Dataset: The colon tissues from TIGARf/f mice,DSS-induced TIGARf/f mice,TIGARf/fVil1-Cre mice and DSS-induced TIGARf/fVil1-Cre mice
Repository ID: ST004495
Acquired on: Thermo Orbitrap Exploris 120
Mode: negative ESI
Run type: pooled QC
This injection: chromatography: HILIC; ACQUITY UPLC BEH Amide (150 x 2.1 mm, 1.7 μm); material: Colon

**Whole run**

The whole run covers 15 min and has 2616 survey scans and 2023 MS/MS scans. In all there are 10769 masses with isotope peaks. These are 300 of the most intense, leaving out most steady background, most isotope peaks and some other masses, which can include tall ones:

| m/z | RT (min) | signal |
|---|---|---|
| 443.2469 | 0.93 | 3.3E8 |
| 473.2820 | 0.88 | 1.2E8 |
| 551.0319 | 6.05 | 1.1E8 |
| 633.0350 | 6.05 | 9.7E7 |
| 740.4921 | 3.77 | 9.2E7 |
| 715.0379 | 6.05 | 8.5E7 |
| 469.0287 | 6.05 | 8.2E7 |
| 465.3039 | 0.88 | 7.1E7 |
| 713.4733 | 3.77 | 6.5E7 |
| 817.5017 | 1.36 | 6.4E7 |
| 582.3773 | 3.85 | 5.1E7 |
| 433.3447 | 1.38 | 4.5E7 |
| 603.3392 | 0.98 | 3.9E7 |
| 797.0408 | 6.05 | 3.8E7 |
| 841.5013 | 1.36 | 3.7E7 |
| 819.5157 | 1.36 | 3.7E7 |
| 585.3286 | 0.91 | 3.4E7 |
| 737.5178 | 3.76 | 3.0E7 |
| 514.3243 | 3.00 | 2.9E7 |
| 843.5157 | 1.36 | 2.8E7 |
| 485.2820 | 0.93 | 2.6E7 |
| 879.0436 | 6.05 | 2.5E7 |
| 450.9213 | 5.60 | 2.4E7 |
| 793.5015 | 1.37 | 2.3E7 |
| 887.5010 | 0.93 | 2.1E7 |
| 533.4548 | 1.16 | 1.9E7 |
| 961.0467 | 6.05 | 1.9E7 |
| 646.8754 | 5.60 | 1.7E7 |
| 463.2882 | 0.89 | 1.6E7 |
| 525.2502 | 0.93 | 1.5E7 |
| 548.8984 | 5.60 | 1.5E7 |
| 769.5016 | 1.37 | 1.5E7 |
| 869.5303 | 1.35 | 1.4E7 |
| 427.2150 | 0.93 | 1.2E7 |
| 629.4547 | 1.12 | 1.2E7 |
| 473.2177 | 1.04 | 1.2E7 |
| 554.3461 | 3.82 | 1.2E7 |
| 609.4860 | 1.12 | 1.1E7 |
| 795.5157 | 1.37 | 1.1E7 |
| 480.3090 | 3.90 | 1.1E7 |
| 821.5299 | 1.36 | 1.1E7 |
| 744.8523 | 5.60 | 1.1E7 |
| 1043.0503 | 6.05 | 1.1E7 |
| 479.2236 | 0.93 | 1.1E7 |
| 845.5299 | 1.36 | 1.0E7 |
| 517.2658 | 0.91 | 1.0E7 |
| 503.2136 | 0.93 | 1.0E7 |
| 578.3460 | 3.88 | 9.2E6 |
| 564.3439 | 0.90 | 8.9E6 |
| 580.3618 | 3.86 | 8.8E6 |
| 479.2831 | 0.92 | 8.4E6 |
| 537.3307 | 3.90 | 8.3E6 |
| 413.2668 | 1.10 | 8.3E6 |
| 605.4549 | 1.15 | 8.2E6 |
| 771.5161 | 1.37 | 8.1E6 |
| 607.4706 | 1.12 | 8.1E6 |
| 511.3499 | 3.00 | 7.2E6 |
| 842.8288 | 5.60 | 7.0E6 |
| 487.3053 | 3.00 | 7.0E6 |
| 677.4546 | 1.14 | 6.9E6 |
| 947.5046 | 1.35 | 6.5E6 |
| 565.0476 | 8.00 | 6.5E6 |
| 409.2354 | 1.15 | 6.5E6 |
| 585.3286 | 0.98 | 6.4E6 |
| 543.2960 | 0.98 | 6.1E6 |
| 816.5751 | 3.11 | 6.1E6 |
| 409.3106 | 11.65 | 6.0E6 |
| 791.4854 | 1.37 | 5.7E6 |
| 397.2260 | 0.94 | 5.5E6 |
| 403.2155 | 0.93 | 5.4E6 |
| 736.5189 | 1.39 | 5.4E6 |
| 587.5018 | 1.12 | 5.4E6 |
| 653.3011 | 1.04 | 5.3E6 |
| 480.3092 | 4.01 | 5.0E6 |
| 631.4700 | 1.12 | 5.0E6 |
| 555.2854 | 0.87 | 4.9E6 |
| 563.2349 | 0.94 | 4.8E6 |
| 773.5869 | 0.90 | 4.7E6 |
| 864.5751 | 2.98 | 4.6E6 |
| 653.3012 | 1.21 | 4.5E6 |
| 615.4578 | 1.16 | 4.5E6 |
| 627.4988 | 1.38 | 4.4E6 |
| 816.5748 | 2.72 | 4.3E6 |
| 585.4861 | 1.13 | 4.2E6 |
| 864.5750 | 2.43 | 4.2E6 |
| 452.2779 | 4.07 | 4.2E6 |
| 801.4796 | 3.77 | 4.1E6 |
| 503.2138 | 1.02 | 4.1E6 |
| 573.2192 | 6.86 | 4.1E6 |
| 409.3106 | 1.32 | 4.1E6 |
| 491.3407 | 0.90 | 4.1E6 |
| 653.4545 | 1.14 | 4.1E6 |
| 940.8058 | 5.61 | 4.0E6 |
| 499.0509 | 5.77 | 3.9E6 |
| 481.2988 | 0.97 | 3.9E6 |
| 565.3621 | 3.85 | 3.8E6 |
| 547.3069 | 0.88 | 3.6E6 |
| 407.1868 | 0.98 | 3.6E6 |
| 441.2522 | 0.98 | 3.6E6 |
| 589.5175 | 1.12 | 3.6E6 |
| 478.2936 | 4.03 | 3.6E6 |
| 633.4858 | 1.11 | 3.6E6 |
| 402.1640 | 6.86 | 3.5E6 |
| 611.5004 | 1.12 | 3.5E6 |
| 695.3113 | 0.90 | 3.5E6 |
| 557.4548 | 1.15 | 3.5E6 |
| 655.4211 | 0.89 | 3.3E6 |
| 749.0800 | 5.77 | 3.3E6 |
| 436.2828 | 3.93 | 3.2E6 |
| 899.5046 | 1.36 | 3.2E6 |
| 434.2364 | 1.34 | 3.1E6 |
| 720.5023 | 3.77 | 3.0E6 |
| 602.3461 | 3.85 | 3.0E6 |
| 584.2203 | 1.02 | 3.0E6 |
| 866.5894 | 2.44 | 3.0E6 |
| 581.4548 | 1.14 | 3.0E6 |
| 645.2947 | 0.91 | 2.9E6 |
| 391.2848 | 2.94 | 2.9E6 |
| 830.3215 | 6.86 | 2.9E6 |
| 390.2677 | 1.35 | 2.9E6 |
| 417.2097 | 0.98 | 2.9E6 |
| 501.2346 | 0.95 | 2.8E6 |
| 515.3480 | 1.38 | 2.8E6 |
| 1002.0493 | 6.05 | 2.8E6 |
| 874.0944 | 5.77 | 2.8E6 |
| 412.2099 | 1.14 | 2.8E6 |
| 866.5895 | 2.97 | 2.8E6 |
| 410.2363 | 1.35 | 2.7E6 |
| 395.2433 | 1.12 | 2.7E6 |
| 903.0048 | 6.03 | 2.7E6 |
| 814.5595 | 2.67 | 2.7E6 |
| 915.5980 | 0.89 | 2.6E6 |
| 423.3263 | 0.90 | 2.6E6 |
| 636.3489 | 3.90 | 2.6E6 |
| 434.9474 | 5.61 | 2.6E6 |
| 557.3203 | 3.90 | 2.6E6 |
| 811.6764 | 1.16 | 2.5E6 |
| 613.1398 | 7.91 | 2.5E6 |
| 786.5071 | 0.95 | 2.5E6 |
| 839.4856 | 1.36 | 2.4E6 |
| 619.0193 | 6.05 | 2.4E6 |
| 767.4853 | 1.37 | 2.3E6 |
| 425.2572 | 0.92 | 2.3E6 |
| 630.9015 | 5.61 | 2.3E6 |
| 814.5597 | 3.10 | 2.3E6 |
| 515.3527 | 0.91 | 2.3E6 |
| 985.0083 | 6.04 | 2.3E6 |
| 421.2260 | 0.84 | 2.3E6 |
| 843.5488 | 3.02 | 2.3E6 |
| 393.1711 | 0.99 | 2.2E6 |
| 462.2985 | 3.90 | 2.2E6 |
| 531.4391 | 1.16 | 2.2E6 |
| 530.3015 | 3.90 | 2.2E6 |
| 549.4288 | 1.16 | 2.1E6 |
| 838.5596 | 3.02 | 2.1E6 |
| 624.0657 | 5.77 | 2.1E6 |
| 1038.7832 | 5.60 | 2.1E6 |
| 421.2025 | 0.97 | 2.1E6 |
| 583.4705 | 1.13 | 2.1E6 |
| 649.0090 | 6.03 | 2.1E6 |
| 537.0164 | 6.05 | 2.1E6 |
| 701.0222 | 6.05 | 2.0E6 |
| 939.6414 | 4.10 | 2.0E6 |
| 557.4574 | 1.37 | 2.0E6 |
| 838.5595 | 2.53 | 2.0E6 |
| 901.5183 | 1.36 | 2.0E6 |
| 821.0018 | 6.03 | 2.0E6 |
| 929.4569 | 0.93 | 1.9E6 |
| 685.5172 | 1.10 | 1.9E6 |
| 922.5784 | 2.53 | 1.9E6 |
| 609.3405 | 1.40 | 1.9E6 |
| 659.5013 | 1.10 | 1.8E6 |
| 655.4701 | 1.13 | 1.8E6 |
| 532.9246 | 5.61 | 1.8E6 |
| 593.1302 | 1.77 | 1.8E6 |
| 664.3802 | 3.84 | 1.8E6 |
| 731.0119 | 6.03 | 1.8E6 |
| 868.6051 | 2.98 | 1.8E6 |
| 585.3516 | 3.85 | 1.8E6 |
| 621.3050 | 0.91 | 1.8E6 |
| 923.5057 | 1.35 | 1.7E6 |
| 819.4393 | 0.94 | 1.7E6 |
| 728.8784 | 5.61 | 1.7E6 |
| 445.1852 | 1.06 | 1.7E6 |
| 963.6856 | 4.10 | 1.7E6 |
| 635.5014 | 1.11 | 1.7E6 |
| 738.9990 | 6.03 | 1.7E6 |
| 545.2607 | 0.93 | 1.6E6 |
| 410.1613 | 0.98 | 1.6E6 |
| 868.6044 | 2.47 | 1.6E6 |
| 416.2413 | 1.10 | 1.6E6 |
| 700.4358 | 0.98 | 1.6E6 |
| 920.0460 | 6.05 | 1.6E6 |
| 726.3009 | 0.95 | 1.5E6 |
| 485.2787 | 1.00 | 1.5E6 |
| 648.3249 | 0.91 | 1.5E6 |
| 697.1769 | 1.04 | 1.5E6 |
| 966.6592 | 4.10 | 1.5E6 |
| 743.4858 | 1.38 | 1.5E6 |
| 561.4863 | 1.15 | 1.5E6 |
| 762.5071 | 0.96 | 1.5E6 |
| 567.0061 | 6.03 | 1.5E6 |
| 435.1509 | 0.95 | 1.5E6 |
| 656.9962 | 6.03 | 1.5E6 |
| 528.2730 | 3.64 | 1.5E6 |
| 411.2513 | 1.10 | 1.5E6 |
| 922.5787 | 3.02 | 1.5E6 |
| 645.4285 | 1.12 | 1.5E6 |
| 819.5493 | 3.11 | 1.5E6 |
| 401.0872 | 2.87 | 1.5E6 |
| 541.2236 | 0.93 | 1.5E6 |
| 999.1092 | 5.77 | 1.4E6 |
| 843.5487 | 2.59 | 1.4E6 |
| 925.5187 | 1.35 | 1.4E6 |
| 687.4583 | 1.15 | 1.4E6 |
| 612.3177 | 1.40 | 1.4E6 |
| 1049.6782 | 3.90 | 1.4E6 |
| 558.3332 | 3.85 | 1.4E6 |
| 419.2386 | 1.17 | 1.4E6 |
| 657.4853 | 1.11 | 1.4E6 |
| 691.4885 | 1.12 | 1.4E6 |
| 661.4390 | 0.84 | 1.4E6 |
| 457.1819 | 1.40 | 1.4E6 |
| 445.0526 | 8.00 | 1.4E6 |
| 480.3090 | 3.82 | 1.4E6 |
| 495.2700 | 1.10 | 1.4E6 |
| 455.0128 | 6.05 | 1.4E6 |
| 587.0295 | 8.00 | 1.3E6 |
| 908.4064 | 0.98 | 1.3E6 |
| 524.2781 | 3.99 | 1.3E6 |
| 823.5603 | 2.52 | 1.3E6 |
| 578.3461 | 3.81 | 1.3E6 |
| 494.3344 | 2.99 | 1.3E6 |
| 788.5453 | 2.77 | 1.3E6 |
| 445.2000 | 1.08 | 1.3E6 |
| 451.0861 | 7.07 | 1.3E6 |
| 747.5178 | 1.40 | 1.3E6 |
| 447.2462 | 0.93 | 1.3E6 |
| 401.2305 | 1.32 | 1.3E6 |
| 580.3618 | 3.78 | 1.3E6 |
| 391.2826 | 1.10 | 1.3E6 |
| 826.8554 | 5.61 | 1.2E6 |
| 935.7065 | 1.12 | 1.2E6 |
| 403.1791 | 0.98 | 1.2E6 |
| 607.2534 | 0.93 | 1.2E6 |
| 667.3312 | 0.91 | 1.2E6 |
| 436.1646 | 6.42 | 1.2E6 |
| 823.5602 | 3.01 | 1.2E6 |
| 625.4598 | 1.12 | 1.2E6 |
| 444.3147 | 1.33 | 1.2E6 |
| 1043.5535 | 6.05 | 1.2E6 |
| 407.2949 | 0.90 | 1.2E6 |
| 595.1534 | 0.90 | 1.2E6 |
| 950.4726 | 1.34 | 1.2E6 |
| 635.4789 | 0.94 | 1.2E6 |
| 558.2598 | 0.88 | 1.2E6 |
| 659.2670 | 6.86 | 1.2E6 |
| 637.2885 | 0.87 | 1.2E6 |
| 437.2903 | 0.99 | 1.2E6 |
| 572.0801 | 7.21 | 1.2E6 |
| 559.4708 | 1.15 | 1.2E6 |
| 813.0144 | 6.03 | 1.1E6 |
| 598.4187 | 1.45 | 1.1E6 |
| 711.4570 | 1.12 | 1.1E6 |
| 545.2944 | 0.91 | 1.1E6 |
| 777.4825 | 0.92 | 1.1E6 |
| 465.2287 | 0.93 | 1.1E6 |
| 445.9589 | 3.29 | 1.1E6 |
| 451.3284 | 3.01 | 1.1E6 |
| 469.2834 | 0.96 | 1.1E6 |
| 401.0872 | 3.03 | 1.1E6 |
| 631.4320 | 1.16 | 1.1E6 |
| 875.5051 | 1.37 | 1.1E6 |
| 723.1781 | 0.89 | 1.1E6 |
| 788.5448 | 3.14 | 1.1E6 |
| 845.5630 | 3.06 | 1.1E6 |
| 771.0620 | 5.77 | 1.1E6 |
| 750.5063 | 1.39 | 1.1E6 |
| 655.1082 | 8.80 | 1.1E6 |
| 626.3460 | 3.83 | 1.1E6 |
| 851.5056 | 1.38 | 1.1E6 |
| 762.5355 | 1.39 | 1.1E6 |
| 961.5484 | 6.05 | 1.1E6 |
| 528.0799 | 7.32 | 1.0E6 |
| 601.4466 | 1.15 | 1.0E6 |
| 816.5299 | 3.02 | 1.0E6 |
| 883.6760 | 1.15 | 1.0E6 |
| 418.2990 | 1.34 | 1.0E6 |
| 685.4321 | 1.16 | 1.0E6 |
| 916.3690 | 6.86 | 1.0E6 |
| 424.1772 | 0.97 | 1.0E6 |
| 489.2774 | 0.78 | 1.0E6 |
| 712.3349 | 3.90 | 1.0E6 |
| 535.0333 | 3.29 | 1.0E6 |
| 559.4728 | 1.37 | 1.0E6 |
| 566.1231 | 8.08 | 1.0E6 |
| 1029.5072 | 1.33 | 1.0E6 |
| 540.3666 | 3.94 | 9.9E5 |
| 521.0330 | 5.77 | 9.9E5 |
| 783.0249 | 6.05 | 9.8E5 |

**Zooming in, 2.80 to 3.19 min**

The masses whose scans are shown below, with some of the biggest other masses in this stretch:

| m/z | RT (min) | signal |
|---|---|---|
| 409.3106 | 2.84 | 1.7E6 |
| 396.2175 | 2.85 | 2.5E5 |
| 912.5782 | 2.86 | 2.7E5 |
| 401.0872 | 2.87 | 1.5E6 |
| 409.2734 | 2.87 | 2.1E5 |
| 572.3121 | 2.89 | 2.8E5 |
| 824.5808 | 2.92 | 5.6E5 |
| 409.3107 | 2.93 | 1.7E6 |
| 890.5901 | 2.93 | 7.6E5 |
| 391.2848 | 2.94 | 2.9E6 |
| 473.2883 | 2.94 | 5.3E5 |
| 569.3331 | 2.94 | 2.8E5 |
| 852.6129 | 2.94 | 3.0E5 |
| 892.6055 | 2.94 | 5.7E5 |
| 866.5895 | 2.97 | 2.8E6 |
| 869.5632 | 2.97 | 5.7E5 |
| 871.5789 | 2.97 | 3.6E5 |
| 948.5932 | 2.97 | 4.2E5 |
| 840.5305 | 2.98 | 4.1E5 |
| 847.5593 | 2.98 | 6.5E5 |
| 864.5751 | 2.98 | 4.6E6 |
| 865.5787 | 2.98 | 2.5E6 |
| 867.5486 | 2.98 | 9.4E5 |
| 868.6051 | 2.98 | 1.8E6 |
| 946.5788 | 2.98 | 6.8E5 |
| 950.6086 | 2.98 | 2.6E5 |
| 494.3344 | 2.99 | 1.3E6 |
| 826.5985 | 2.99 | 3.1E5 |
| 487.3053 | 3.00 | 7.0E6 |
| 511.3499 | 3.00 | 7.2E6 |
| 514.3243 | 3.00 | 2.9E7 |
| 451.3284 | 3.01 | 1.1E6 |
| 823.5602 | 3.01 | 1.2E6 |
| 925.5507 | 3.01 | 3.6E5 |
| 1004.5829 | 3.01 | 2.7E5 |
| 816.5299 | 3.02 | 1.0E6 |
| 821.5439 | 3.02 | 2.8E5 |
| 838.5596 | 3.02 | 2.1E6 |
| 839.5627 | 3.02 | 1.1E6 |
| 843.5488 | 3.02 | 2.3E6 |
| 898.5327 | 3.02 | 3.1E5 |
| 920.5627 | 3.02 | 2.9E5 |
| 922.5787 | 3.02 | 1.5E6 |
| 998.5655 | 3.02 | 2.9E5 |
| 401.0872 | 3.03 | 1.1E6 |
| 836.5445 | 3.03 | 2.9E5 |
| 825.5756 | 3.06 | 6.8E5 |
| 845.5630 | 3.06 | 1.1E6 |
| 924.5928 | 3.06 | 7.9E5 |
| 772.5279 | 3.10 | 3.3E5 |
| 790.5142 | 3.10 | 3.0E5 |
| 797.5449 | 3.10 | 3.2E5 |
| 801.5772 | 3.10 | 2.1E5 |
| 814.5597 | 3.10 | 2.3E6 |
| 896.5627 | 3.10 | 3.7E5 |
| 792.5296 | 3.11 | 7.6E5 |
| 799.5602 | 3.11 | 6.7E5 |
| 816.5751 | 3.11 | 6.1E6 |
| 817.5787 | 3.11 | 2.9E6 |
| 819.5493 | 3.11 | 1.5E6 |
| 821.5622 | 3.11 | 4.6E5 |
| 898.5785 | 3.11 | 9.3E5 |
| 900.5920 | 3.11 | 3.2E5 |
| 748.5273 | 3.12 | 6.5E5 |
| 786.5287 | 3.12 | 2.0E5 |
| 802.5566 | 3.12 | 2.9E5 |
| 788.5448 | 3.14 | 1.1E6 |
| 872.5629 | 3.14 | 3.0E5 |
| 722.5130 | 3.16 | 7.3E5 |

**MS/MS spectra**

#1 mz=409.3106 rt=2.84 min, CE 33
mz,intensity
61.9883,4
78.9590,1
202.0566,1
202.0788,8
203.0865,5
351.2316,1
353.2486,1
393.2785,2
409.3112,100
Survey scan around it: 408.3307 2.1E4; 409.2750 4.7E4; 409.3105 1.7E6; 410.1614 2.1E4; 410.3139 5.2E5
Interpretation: Ion formula probably C28H41O2-.

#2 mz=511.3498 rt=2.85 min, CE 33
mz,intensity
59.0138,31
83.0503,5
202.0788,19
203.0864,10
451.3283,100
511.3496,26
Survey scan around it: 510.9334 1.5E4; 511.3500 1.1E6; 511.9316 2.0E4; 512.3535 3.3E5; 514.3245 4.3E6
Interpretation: Ion formula probably C26H47N4O6-. Class: Lactams.
Fragment ions:
59.0138 C2H3O2-
83.0503 C5H7O-
451.3283 C24H43N4O4- (loss of C2H4O2)
511.3496 precursor

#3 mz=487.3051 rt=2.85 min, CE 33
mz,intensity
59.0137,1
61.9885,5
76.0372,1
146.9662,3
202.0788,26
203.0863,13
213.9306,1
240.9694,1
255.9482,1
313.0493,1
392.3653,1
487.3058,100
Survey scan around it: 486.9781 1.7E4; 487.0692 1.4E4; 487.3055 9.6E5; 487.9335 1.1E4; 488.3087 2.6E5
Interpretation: Appears at about the same time as scan 2, and the two masses fit one molecule, C24H44N4O4, as [M+CH3COO]- there and [M+Cl]- here. Going by this scan only: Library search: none. Formula candidates: C23H44N4O5P-, score 0.16. Fragments with one fitting formula: 59.0137 C2H3O2-.

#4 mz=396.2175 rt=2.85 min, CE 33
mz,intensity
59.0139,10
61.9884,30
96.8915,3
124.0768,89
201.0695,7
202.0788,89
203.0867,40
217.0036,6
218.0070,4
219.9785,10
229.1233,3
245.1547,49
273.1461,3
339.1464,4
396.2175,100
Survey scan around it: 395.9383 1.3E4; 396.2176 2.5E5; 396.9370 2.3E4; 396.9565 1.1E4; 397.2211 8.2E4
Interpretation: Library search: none. Formula candidates: C24H30NO4-, score 0.84. If C24H30NO4-: assigned product ions: 245.1547 C16H21O2-, 124.0768 C7H10NO-, 59.0139 C2H3O2-.

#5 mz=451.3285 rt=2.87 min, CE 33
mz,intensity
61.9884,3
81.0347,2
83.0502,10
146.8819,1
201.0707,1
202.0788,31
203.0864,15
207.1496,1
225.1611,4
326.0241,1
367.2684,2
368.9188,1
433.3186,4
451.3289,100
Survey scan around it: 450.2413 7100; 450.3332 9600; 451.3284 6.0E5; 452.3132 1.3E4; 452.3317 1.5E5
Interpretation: Elutes with scan 2, and the two masses fit one molecule, C24H44N4O4, as [M+CH3COO]- there and [M-H]- here. [M-H]- of C24H44N4O4; best candidate, uncertain: O=C1CCCCC(=O)NCCCCCCNC(=O)CCCCC(=O)NCCCCCCN1. This ion alone may not settle the call.
Fragment ions:
81.0347 C5H5O-
83.0502 C5H7O-
207.1496 C12H19N2O-
225.1611 C12H21N2O2-
433.3186 C24H41N4O3- (loss of H2O)
451.3289 precursor

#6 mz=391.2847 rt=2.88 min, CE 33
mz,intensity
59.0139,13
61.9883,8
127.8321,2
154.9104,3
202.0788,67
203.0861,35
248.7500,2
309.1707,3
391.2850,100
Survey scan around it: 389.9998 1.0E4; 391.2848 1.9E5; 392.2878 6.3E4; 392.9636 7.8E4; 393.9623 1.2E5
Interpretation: Composition C24H39O4-; not identified further. This scan alone may not settle the call.

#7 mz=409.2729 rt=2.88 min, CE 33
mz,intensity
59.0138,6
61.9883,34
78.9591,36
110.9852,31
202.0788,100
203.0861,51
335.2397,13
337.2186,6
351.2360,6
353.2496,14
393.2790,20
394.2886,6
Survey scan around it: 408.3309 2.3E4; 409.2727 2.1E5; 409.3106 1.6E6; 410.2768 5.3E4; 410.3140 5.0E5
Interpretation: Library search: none. Formula candidates: C20H42O6P-, score 0.65. If C20H42O6P-: peaks explained: 110.9852 CH4O4P-, 78.9591 O3P-, 59.0138 C2H3O2-. The spectrum may be mixed.

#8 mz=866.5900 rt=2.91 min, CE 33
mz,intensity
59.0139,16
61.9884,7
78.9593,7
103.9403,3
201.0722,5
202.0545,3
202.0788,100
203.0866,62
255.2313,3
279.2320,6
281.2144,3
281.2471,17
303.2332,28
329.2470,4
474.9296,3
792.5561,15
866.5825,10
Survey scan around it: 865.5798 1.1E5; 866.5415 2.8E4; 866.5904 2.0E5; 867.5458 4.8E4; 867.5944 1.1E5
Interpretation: Level 3: PC 18:1_20:4 | C46H82NO8P | [M+CH3COO]-.
Fragment ions:
59.0139 C2H3O2-
78.9593 O3P-
279.2320 C18H31O2-
303.2332 C20H31O2-
792.5561 C45H79NO8P- (loss of C3H6O2)
866.5825 precursor

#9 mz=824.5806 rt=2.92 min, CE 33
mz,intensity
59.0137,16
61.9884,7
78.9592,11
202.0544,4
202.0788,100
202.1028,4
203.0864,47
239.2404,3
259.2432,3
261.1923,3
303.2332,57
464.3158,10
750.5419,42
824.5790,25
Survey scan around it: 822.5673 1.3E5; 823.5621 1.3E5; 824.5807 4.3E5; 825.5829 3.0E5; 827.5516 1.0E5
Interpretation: Probably PC O-36:5, C44H80NO7P, as [M+CH3COO]-.
Fragment ions:
59.0137 C2H3O2-
78.9592 O3P-
303.2332 C20H31O2-
464.3158 C23H47NO6P-
824.5790 precursor

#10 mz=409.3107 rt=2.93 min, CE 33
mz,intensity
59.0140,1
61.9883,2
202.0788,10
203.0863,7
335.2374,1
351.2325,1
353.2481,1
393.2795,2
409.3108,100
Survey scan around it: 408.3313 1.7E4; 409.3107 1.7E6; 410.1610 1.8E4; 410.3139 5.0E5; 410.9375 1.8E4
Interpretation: Ion formula probably C28H41O2-.

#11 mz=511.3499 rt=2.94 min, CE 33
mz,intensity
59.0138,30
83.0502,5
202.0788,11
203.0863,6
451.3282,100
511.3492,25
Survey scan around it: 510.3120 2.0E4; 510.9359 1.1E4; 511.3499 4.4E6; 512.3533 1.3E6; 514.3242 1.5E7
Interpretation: Elutes with scan 5, and together they fit one molecule, C24H44N4O4, as [M-H]- there and [M+CH3COO]- here. The ion is then C26H47N4O6-.
Fragment ions:
59.0138 C2H3O2-
83.0502 C5H7O-
451.3282 C24H43N4O4- (loss of C2H4O2)
511.3492 precursor

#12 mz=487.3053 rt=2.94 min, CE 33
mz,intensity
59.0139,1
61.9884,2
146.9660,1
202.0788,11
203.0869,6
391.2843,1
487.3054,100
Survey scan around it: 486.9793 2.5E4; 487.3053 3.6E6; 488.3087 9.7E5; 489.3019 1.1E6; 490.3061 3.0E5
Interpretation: Elutes with scan 5, and the two masses fit one molecule, C24H44N4O4, as [M-H]- there and [M+Cl]- here. Without that clue: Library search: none. Formula candidates: C23H44N4O5P-, score 0.40. Fragments with one fitting formula: 59.0139 C2H3O2-.

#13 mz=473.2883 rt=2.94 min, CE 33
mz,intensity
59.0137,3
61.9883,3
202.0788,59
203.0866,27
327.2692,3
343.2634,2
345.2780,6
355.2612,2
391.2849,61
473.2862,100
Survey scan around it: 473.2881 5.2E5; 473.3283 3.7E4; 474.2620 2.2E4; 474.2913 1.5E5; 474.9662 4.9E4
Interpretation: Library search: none. No formula scored well. Fragments with one fitting formula: 59.0137 C2H3O2-.

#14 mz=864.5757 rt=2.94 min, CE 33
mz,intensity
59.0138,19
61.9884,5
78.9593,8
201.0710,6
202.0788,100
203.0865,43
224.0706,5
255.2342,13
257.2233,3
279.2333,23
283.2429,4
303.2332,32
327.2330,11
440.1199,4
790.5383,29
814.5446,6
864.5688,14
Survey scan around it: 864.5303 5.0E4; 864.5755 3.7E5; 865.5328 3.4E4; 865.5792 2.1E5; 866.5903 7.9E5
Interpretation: phosphatidylcholine; PC 38:6; C46H80NO8P; [M+CH3COO]-.
Fragment ions:
59.0138 C2H3O2-
78.9593 O3P-
279.2333 C18H31O2-
303.2332 C20H31O2-
327.2330 C22H31O2-
790.5383 C45H77NO8P- (loss of C3H6O2)
864.5688 precursor

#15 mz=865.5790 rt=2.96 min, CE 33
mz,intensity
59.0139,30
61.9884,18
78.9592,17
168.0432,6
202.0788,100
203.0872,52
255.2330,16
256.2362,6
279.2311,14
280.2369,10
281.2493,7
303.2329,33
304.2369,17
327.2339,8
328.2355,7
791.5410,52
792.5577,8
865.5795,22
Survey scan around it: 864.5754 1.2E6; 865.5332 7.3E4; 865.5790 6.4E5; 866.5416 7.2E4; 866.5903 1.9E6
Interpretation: Ion formula probably C48H83NO10P-. The selected precursor is its M+1 isotope peak.

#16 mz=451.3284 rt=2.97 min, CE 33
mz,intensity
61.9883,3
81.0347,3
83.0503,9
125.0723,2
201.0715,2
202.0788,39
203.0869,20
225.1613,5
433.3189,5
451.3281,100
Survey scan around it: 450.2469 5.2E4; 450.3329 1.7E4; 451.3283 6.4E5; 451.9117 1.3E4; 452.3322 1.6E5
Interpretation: Appears at about the same time as scan 2, and the two masses fit one molecule, C24H44N4O4, as [M+CH3COO]- there and [M-H]- here. [M-H]- of C24H44N4O4; best candidate, uncertain: O=C1CCCCC(=O)NCCCCCCNC(=O)CCCCC(=O)NCCCCCCN1. This ion alone may not settle the call.
Fragment ions:
81.0347 C5H5O-
83.0503 C5H7O-
125.0723 C6H9N2O-
225.1613 C12H21N2O2-
433.3189 C24H41N4O3- (loss of H2O)
451.3281 precursor

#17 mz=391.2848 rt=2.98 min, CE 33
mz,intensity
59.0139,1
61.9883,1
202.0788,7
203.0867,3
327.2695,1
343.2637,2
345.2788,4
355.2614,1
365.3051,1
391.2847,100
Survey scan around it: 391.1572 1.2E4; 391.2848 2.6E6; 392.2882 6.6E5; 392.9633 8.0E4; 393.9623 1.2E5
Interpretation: Composition C24H39O4-; not identified further.

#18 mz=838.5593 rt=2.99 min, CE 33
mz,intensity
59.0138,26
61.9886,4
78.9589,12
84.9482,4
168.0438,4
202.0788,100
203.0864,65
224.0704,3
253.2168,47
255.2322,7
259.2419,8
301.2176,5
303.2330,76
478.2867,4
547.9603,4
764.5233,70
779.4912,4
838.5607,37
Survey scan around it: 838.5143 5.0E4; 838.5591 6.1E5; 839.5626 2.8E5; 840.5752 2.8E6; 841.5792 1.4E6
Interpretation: Ion formula probably C44H82NNaO10P-. This ion alone may not settle the call.
Fragment ions:
59.0138 C2H3O2-
78.9589 O3P-
253.2168 C16H29O2-
255.2322 C16H31O2-
301.2176 C20H29O2-
303.2330 C20H31O2-
838.5607 precursor

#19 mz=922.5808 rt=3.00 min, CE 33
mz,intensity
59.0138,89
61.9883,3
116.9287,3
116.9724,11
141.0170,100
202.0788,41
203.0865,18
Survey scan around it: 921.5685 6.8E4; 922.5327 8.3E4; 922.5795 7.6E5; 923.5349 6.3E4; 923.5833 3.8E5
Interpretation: Ion formula probably C50H85NO12P-. This ion alone may not settle the call.
Fragment ions:
59.0138 C2H3O2-

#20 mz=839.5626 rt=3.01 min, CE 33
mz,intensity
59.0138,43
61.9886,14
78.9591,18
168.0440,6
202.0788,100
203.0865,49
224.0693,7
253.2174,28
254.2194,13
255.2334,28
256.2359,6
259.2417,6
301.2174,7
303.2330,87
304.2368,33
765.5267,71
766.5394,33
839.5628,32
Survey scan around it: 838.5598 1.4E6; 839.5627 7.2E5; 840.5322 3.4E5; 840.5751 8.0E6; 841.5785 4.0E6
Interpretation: Composition C46H81NO10P-; not identified further. The selected precursor is its M+1 isotope peak.

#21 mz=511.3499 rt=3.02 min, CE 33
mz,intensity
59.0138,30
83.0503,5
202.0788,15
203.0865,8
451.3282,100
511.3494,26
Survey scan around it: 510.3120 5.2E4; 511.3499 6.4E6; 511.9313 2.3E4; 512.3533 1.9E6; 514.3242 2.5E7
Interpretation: Comes out with scan 5, and the two masses fit one molecule, C24H44N4O4, as [M-H]- there and [M+CH3COO]- here. So this ion is probably C26H47N4O6-.
Fragment ions:
59.0138 C2H3O2-
83.0503 C5H7O-
451.3282 C24H43N4O4- (loss of C2H4O2)
511.3494 precursor

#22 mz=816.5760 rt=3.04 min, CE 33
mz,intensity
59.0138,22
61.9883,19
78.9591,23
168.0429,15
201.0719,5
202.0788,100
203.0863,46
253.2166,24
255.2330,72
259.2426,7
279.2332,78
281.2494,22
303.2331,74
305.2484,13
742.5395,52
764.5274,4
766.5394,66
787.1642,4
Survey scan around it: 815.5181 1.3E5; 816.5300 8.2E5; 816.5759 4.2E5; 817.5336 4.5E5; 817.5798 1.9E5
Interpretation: Composition C44H83NO10P-; not identified further. Class: Glycerophospholipids.
Fragment ions:
59.0138 C2H3O2-
78.9591 O3P-
168.0429 C4H11NO4P-
253.2166 C16H29O2-
255.2330 C16H31O2-
259.2426 C19H31-
279.2332 C18H31O2-
281.2494 C18H33O2-
303.2331 C20H31O2-
305.2484 C20H33O2-
742.5395 C41H77NO8P- (loss of C3H6O2)
766.5394 C43H77NO8P-

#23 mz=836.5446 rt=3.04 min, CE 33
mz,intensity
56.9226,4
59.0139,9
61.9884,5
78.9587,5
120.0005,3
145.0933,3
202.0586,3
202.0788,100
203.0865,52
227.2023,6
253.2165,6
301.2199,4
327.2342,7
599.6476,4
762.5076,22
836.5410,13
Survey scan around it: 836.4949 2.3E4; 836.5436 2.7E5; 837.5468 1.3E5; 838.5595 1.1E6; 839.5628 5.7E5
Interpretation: C46H79NO10P-; most likely C44H76NO8P as [M+CH3COO]-. No structure assigned.
Fragment ions:
59.0139 C2H3O2-
78.9587 O3P-
227.2023 C14H27O2-
253.2165 C16H29O2-
762.5076 C43H73NO8P- (loss of C3H6O2)
836.5410 precursor

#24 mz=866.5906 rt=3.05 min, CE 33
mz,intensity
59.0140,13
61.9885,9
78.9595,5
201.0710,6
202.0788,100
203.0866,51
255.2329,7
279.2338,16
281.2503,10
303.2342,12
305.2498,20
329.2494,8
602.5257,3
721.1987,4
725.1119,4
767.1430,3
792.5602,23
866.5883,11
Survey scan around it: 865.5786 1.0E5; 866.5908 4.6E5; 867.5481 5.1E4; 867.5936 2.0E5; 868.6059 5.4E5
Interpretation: Ion formula probably C48H85NO10P-.
Fragment ions:
59.0140 C2H3O2-
78.9595 O3P-
255.2329 C16H31O2-
279.2338 C18H31O2-
329.2494 C22H33O2-
866.5883 precursor

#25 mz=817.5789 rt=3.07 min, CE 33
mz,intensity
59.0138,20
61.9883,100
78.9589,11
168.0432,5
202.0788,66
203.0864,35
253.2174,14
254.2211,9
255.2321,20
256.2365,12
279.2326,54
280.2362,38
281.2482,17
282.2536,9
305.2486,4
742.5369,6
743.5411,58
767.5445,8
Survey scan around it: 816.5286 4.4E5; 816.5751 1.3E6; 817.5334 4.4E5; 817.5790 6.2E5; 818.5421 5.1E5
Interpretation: Composition C44H83NO10P-; not identified further. Class: Glycerophospholipids. The selected precursor is its M+1 isotope peak.

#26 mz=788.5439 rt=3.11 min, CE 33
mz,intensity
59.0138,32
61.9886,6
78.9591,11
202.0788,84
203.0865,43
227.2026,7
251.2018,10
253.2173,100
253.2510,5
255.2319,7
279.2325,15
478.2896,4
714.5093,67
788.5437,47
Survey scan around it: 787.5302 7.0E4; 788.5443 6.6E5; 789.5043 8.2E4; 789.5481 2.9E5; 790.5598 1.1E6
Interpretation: Fragments are those of a phosphatidylcholine. Mass fits PC 16:1_16:1, C40H76NO8P, as [M+CH3COO]-.
Fragment ions:
59.0138 C2H3O2-
78.9591 O3P-
227.2026 C14H27O2-
251.2018 C16H27O2-
253.2173 C16H29O2-
255.2319 C16H31O2-
279.2325 C18H31O2-
714.5093 C39H73NO8P- (loss of C3H6O2)
788.5437 precursor

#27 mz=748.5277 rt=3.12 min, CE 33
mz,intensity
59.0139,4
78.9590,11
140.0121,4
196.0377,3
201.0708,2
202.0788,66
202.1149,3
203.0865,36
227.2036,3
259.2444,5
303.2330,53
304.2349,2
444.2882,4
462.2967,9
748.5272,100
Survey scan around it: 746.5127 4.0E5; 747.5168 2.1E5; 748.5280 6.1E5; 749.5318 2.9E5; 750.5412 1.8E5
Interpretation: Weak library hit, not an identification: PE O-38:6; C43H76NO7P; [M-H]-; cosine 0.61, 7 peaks. No formula scored well. Fragments with one fitting formula: 59.0139 C2H3O2-.

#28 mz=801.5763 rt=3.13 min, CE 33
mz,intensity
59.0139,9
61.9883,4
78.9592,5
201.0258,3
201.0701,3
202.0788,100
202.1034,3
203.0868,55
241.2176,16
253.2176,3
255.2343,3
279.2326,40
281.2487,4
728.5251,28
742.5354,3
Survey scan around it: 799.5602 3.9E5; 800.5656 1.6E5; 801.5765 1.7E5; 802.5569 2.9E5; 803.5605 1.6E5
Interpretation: A weak lead: SM 36:3;O3, C41H79N2O7P, [M+CH3COO]-.
Fragment ions:
59.0139 C2H3O2-
78.9592 O3P-
241.2176 C15H29O2-
279.2326 C18H31O2-
728.5251 C40H75NO8P- (loss of C3H7NO)

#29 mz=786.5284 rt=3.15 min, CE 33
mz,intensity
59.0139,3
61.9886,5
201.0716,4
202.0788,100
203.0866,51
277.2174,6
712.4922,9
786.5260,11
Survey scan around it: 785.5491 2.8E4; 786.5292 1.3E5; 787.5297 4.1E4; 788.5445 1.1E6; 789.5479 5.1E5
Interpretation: Ion formula probably C42H77NO10P-.
Fragment ions:
277.2174 C18H29O2-
712.4922 C39H71NO8P- (loss of C3H6O2)
786.5260 precursor

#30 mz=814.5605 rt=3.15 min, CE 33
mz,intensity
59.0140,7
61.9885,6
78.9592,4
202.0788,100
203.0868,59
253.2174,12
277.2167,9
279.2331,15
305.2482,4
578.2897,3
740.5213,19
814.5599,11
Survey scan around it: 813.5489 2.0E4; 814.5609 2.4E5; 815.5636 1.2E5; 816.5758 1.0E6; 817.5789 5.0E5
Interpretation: C44H81NO10P-; most likely C42H78NO8P as [M+CH3COO]-. No structure assigned. Class: Glycerophospholipids.
Fragment ions:
59.0140 C2H3O2-
253.2174 C16H29O2-
277.2167 C18H29O2-
279.2331 C18H31O2-
740.5213 C41H75NO8P- (loss of C3H6O2)
814.5599 precursor

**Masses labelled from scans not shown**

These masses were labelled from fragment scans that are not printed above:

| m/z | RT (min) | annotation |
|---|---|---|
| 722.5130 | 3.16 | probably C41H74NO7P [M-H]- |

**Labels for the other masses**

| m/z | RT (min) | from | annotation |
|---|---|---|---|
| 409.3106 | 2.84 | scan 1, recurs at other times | tentatively C28H41O2- (perhaps background, or a peak's tail) |
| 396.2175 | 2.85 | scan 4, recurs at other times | not assigned (perhaps background, or a peak's tail) |
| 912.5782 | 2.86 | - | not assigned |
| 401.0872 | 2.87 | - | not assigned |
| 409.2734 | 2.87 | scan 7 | not assigned |
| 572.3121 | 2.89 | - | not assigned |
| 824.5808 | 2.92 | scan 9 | likely PC O-36:5, C44H80NO7P [M+CH3COO]- |
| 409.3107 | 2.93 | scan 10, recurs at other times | tentatively C28H41O2- (perhaps background, or a peak's tail) |
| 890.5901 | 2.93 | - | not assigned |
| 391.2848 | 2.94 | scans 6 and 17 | probably C24H39O4- |
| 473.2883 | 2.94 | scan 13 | not assigned |
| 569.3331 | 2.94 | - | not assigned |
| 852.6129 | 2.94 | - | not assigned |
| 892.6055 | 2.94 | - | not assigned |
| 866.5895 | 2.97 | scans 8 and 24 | PC 18:1_20:4, C46H82NO8P [M+CH3COO]- |
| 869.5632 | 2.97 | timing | probably [M+NO3]- of the molecule that gives 866.5895 (PC 18:1_20:4) |
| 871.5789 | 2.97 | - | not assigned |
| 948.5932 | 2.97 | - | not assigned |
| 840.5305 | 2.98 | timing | probably [M+Cl]- of the molecule that gives 864.5751 (PC 38:6) |
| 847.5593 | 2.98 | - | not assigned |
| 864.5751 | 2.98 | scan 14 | PC 38:6, C46H80NO8P [M+CH3COO]- |
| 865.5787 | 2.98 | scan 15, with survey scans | probably an isotope peak of 864.5751 |
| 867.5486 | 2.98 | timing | probably [M+NO3]- of the molecule that gives 864.5751 (PC 38:6) |
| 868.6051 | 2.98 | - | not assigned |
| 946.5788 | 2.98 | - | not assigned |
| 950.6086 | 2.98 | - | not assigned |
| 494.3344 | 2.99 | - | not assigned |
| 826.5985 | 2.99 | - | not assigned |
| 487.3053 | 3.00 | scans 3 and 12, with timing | probably [M+Cl]- of the molecule that gives 451.3284 (tentatively O=C1CCCCC(=O)NCCCCCCNC(=O)CCCCC(=O)NCCCCCCN1), usually a lab contaminant |
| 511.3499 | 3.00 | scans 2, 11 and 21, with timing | probably [M+CH3COO]- of the molecule that gives 451.3284 (tentatively O=C1CCCCC(=O)NCCCCCCNC(=O)CCCCC(=O)NCCCCCCN1), usually a lab contaminant |
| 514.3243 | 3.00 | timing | probably [M+NO3]- of the molecule that gives 451.3284 (tentatively O=C1CCCCC(=O)NCCCCCCNC(=O)CCCCC(=O)NCCCCCCN1), usually a lab contaminant |
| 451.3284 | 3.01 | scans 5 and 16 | tentatively O=C1CCCCC(=O)NCCCCCCNC(=O)CCCCC(=O)NCCCCCCN1, C24H44N4O4 [M-H]-, usually a lab contaminant |
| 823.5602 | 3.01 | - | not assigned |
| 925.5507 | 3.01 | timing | probably [M+NO3]- of the molecule that gives 922.5787 (tentatively C48H82NO10P) |
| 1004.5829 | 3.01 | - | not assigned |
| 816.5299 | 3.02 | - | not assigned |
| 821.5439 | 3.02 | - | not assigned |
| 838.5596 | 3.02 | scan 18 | tentatively C44H82NNaO10P- |
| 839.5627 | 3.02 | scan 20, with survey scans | probably an isotope peak of 838.5596 |
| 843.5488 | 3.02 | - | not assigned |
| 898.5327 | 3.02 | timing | probably [M+Cl]- of the molecule that gives 922.5787 (tentatively C48H82NO10P) |
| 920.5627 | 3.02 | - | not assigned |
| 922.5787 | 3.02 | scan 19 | tentatively C50H85NO12P-, which with 898.5327 and 925.5507 fits [M+CH3COO]- of C48H82NO10P |
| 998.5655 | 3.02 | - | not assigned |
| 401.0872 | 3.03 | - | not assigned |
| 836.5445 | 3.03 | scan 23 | probably C44H76NO8P [M+CH3COO]- |
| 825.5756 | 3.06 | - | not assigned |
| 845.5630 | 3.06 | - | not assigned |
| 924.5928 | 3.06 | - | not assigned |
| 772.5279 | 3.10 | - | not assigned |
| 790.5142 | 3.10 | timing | probably [M+Cl]- of the molecule that gives 814.5597 (C42H78NO8P) |
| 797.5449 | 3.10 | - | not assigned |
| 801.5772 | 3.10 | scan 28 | tentatively SM 36:3;O3, C41H79N2O7P [M+CH3COO]- |
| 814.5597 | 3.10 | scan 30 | probably C42H78NO8P [M+CH3COO]- |
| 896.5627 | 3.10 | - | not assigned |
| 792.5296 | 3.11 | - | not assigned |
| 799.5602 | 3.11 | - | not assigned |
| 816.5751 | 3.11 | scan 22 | C44H83NO10P- |
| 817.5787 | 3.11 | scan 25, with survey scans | probably an isotope peak of 816.5751 |
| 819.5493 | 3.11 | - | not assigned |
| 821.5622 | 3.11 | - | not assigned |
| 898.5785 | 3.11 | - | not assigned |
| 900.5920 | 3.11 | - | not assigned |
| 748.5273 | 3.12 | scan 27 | not assigned |
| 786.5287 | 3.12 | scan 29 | tentatively C42H77NO10P- |
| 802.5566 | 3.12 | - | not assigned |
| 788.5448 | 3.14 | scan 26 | PC 16:1_16:1, C40H76NO8P [M+CH3COO]- |
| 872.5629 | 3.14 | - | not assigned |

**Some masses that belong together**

- At 2.97 min, 2 masses probably come from one molecule, PC 18:1_20:4 (C46H82NO8P): 866.5895 [M+CH3COO]- and 869.5632 [M+NO3]-.
- At 2.98 min, 3 masses probably come from one molecule, PC 38:6 (C46H80NO8P): 864.5751 [M+CH3COO]-, 840.5305 [M+Cl]- and 867.5486 [M+NO3]-.
- At 3.01 min, 4 masses probably come from one molecule, tentatively O=C1CCCCC(=O)NCCCCCCNC(=O)CCCCC(=O)NCCCCCCN1 (C24H44N4O4), usually a lab contaminant: 451.3284 [M-H]-, 511.3499 [M+CH3COO]-, 487.3053 [M+Cl]- and 514.3243 [M+NO3]-.
- At 3.02 min, 3 masses probably come from one molecule, C48H82NO10P: 922.5787 [M+CH3COO]-, 898.5327 [M+Cl]- and 925.5507 [M+NO3]-.
- At 3.10 min, 2 masses probably come from one molecule, C42H78NO8P: 814.5597 [M+CH3COO]- and 790.5142 [M+Cl]-.